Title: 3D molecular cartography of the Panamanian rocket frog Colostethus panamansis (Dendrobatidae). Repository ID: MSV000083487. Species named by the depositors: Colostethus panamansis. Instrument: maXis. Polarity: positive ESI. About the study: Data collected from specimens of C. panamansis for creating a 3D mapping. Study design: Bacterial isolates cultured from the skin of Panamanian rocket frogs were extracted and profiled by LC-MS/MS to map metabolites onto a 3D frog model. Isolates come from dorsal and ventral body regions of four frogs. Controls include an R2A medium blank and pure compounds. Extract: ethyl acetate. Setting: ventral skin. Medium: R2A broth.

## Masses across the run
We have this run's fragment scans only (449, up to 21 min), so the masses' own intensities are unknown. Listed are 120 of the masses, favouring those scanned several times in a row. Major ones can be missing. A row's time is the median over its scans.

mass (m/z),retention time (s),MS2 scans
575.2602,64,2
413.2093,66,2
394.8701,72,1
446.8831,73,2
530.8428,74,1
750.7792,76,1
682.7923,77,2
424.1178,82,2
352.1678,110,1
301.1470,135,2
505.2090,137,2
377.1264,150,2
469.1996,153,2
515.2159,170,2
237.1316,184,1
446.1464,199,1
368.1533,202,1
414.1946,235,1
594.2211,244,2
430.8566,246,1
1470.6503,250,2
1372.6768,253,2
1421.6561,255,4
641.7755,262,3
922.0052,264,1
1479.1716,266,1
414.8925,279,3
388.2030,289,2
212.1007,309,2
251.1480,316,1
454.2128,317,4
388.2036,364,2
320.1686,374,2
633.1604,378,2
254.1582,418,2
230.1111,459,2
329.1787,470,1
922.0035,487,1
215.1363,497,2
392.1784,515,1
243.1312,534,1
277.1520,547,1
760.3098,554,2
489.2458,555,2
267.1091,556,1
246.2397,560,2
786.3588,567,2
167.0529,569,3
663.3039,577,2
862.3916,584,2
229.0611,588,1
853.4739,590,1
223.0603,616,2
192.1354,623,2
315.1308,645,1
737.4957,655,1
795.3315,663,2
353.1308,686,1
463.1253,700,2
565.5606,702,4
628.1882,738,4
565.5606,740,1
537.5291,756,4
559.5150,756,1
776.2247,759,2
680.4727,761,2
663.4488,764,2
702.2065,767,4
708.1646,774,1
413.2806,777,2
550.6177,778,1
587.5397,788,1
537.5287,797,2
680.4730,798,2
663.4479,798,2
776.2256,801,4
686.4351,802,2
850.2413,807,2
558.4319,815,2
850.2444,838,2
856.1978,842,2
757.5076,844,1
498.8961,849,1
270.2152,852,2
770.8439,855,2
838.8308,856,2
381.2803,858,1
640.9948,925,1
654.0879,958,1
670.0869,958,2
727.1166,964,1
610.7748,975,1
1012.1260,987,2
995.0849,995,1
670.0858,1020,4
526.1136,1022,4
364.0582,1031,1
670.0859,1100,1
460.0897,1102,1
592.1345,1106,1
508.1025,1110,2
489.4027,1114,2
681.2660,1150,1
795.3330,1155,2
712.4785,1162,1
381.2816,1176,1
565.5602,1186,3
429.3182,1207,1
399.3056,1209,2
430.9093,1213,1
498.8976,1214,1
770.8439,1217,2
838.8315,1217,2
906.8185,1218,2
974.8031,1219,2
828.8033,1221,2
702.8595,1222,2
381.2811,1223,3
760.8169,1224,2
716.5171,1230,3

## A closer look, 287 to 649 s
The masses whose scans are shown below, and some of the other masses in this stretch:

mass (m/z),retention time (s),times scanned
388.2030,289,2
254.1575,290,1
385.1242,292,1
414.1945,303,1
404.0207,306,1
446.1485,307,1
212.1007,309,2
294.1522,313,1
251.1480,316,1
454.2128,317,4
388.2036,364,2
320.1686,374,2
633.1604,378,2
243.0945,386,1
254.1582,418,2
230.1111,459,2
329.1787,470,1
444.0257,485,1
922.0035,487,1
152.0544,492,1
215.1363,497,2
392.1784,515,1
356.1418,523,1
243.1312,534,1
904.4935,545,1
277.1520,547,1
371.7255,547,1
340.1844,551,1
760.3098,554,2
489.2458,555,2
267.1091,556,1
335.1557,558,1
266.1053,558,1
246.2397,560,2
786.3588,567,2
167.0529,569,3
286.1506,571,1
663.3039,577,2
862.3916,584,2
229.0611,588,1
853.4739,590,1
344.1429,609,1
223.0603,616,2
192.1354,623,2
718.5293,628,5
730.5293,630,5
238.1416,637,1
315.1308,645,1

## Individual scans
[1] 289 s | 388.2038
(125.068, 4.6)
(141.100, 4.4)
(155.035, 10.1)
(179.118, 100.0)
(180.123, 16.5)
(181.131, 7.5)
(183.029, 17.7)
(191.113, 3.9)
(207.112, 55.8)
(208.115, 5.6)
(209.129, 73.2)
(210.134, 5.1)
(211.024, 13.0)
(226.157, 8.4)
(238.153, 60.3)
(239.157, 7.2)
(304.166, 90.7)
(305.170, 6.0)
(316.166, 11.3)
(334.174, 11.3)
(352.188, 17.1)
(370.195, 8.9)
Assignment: Candidate ion formulas, none certain: C17H30N3O7+ 0.12. Mass differences fit 3 H2O to 334.174.

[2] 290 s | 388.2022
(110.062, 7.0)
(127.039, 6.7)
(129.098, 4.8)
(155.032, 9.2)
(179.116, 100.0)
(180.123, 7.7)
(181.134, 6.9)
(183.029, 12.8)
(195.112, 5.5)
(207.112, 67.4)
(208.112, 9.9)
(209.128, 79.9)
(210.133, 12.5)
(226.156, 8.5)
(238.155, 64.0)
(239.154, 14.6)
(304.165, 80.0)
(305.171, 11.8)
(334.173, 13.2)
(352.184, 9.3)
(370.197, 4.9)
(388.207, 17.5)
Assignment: Mass differences fit 3 H2O to 334.173. Small ions: 110.062 C6H8NO+.

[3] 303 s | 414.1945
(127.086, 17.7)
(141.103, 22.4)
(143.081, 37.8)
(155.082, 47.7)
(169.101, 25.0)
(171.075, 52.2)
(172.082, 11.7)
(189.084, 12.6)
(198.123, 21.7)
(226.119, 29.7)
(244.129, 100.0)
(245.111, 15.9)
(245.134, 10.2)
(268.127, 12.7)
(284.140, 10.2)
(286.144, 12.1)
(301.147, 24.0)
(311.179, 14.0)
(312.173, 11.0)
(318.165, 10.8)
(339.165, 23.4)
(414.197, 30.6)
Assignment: Mass differences fit C2H5NO2 to 339.165.

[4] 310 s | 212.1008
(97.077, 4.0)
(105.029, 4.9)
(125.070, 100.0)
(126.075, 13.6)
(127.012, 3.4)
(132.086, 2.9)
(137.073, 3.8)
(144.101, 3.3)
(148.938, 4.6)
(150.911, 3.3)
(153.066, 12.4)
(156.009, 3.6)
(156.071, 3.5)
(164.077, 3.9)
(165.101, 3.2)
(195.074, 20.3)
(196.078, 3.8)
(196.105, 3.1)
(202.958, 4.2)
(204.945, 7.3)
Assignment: Likely formula C9H13N3O3 ([M+H]+, ion C9H14N3O3+). Class: Carboxylic acids and derivatives. This scan alone may not settle the call.

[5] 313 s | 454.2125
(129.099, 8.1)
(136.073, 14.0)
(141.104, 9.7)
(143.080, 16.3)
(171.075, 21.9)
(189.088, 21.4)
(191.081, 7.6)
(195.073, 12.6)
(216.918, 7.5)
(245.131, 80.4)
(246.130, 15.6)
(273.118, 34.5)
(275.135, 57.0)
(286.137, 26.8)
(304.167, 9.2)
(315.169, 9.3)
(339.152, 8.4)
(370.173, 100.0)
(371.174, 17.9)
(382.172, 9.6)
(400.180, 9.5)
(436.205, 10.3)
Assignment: Candidate ion formulas, none certain: C20H32N5O5S+ 0.10. Mass differences fit H2O to 436.205. Small ions: 141.104 C7H13N2O+.

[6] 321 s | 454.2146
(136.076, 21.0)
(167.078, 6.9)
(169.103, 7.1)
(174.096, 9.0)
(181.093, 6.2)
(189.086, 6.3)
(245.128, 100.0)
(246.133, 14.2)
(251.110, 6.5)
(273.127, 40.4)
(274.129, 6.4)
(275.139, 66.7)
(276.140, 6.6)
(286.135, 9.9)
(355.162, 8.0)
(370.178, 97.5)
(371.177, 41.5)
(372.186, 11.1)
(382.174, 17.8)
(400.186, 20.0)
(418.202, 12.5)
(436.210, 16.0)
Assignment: Candidate ion formulas, none certain: C25H32N3O3S+ 0.14. Mass differences fit 3 H2O to 400.186.

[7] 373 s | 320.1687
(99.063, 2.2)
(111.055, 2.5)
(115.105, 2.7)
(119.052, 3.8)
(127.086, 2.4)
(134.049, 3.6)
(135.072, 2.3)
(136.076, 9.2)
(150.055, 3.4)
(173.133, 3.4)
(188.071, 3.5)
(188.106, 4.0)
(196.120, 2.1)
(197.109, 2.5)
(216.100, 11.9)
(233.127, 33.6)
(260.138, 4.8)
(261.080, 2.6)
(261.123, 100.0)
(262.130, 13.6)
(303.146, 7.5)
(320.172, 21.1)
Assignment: Fragments: 262.130 C12H16N5O2+, 261.123 C14H17N2O3+, 233.127 C13H17N2O2+. [M+H]+ of C15H21N5O3; a weak lead is N=C(N)NCCCC1NC(=O)C(Cc2ccc(O)cc2)NC1=O or something close to it.

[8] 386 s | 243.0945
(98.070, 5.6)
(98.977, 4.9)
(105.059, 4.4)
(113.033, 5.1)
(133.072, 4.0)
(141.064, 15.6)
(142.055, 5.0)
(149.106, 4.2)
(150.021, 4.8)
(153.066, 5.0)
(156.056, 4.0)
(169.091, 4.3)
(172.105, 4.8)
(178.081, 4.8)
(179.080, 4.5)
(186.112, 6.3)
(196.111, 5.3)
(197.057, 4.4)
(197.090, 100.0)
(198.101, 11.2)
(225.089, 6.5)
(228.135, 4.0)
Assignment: Mass differences fit CH2O2 to 197.090. Small ions: 113.033 C4H5N2O2+.

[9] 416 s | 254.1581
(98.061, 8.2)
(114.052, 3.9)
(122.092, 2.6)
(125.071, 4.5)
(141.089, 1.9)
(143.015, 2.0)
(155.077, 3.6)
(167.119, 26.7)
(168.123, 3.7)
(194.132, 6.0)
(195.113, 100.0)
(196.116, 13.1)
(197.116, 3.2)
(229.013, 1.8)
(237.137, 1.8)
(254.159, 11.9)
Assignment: Ion formula probably C11H20N5O2+. This scan alone may not settle the call.
Structure candidates for C11H19N5O2 [M+H]+, most likely first: Verpacamide A, NC(N)=NCCCC1NC(=O)C2CCCN2C1=O (0.43) | none of these (0.57)

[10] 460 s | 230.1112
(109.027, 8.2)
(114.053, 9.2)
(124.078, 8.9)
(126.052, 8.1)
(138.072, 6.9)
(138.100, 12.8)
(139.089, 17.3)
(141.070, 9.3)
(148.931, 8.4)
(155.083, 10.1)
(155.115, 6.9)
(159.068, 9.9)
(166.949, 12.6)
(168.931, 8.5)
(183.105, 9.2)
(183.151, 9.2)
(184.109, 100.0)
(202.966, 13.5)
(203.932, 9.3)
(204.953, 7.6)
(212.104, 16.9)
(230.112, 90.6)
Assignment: Ion formula probably C9H16N3O4+. This scan alone may not settle the call.

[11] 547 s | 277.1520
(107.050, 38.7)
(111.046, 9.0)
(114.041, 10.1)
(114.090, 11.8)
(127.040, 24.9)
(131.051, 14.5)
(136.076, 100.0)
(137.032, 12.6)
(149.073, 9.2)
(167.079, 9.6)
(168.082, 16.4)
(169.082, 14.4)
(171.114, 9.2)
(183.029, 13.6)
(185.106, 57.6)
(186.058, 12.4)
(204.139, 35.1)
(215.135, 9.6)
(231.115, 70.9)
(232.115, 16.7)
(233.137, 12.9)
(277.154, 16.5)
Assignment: [M+H]+ of C15H20N2O3; a weak lead is Cyclo(Tyr-Leu), CC(C)CC1NC(=O)C(Cc2ccc(O)cc2)NC1=O or something close to it. This scan alone may not settle the call.
Structure candidates for C15H20N2O3 [M+H]+, most likely first: Cyclo(Tyr-Leu), CC(C)CC1NC(=O)C(Cc2ccc(O)cc2)NC1=O (0.43) | CCC(C)C1NC(=O)C(Cc2ccc(O)cc2)NC1=O (0.12) | none of these (0.45)

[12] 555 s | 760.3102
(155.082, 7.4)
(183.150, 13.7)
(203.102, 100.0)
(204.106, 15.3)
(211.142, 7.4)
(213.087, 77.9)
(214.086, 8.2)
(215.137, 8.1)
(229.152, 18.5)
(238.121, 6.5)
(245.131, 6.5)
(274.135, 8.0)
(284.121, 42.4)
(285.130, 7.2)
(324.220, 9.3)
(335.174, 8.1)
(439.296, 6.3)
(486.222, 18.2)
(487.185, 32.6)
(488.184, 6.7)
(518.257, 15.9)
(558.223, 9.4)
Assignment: Peaks explained: 229.152 C11H21N2O3+, 183.150 C10H19N2O+, 155.082 C7H11N2O2+. Likely formula C34H45N7O13 ([M+H]+, ion C34H46N7O13+).
Structure candidates for C34H45N7O13 [M+H]+, most likely first: CC(NC(=O)C(CC(=O)O)NC(=O)C1CCCN1C(=O)C(Cc1ccc(O)cc1)NC(=O)C1CCC(=O)N1)C(=O)N1CCCC1C(=O)NC(CO)C(=O)O (in silico) (0.17) | none of these (0.83)

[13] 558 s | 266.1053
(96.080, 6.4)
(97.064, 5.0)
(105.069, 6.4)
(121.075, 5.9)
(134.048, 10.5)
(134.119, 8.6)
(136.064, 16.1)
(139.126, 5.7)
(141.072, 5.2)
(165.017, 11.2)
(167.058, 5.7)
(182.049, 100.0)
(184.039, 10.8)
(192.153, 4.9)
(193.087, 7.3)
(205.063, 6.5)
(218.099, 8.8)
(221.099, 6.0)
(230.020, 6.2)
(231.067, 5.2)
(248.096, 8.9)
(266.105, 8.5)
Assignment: Likely formula C11H15N5OS ([M+H]+, ion C11H16N5OS+). This scan alone may not settle the call.
Structure candidates for C11H15N5OS [M+H]+, most likely first: CSc1nc(NCC=C(C)CO)c2[nH]cnc2n1 (0.51) | none of these (0.49)

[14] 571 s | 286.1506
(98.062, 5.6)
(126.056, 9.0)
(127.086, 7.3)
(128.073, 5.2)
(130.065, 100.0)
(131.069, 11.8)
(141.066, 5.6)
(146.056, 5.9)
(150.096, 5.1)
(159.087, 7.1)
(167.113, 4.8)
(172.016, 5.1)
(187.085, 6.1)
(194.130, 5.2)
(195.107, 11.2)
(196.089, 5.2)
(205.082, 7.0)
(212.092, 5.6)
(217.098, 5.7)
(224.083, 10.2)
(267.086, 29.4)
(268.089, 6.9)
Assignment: Small ions: 98.062 C5H8NO+.

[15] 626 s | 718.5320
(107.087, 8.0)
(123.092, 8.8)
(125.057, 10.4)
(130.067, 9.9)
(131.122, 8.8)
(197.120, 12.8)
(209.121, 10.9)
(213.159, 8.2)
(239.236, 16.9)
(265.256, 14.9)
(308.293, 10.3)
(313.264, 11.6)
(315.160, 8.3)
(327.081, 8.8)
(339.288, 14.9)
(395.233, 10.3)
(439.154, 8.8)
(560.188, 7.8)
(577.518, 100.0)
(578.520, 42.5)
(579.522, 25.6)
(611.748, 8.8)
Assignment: Assigned ions: 577.518 C37H69O4+, 339.288 C21H39O3+, 308.293 C20H38NO+, 239.236 C16H31O+, 107.087 C8H11+. Likely formula C39H76NO8P ([M+H]+, ion C39H77NO8P+). Class: Glycerophospholipids.

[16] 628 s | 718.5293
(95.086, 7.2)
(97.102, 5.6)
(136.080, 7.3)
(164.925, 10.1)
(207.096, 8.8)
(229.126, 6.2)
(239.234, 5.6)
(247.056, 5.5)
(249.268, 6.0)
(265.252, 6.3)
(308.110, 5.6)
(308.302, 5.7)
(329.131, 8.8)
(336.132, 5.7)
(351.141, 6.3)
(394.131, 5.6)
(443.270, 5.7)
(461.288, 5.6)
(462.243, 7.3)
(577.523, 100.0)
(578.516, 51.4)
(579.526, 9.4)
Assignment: Ion formula probably C39H77NO8P+. This scan alone may not settle the call.

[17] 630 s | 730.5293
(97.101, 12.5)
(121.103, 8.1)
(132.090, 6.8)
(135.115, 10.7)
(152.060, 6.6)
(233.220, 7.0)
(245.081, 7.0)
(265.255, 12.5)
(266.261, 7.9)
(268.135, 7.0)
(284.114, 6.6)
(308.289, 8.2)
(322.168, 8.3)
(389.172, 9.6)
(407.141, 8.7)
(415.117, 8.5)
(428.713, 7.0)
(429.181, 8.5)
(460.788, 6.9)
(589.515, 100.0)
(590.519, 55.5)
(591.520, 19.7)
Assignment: Ion formula probably C40H77NO8P+. Class: Glycerophospholipids. This scan alone may not settle the call.

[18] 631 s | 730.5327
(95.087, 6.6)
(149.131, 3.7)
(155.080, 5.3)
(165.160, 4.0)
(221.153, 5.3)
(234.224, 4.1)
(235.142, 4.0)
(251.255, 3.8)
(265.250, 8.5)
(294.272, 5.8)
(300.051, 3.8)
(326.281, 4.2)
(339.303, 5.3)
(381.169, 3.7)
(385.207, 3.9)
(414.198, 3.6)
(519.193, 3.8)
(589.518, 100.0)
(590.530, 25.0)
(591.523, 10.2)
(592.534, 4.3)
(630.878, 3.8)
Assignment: Fragment formulas: 339.303 C25H39+, 265.250 C18H33O+, 221.153 C14H21O2+, 95.087 C7H11+. Ion formula probably C40H77NO8P+.

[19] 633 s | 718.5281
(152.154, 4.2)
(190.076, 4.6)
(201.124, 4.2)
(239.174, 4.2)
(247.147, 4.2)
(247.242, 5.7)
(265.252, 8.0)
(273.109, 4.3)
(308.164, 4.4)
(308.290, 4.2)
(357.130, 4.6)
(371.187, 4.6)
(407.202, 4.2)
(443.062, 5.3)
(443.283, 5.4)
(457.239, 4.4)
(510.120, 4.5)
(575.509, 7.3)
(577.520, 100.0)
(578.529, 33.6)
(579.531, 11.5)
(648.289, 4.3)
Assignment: Candidate ion formulas, none certain: C42H72NO8+ 0.27.

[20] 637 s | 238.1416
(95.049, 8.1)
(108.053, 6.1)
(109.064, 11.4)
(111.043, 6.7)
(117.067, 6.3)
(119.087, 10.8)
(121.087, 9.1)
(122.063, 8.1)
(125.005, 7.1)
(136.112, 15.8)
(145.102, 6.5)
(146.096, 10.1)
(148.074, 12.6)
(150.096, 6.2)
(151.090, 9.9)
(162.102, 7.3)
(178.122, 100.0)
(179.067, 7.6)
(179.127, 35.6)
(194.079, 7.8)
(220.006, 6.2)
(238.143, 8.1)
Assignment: Likely formula C13H19NO3 ([M+H]+, ion C13H20NO3+). This scan alone may not settle the call.

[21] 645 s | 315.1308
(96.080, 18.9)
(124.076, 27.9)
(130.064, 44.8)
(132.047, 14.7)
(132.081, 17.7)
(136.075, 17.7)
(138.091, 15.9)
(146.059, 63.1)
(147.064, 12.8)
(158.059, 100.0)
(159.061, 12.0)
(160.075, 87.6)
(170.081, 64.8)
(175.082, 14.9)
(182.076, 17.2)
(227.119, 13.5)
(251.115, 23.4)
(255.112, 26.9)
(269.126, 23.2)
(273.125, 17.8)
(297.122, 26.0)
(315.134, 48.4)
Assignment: Fragments: 170.081 C8H12NO3+, 160.075 C10H10NO+, 158.059 C10H8NO+, 146.059 C9H8NO+. Likely formula C17H18N2O4 ([M+H]+, ion C17H19N2O4+).

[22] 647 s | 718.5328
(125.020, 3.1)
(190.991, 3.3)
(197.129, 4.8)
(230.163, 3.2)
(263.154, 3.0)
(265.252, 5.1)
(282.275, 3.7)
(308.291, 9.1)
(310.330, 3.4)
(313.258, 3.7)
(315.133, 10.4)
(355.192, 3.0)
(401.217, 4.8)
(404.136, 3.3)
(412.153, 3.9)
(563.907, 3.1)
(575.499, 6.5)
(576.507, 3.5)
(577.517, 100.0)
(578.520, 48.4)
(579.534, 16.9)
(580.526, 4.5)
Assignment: Ion formula probably C39H77NO8P+. Class: Glycerophospholipids.

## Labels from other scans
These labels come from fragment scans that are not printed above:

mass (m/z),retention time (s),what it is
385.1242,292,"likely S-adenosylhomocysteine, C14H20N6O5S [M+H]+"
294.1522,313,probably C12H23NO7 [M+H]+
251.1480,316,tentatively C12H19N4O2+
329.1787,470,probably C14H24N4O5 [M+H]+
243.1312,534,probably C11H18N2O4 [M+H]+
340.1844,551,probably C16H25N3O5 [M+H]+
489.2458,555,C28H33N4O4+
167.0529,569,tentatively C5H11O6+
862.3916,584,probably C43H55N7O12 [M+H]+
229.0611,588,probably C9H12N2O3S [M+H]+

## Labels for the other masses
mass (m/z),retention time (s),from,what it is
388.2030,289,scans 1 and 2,unknown
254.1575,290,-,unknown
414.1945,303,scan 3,unknown
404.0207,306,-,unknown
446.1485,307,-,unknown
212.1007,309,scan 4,probably C9H13N3O3 [M+H]+
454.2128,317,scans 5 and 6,unknown
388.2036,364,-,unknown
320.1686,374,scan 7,"tentatively N=C(N)NCCCC1NC(=O)C(Cc2ccc(O)cc2)NC1=O or an isomer, C15H21N5O3 [M+H]+"
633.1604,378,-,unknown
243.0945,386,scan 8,unknown
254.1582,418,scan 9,tentatively C11H20N5O2+
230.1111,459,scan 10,tentatively C9H16N3O4+
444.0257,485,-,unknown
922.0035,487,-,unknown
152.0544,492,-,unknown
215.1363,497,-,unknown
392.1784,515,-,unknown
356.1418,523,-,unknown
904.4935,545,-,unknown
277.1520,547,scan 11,"tentatively Cyclo(Tyr-Leu) or an isomer, C15H20N2O3 [M+H]+"
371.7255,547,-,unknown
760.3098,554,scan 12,probably C34H45N7O13 [M+H]+
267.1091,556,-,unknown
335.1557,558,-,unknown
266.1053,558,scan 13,probably C11H15N5OS [M+H]+
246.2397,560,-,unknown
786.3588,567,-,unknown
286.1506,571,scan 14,unknown
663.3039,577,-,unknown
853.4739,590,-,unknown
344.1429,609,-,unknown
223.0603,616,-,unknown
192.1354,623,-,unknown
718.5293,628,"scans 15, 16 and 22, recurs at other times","probably C39H76NO8P [M+H]+ (perhaps background, or a peak's tail)"
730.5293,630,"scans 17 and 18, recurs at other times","tentatively C40H77NO8P+ (perhaps background, or a peak's tail)"
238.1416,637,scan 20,probably C13H19NO3 [M+H]+
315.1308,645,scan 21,probably C17H18N2O4 [M+H]+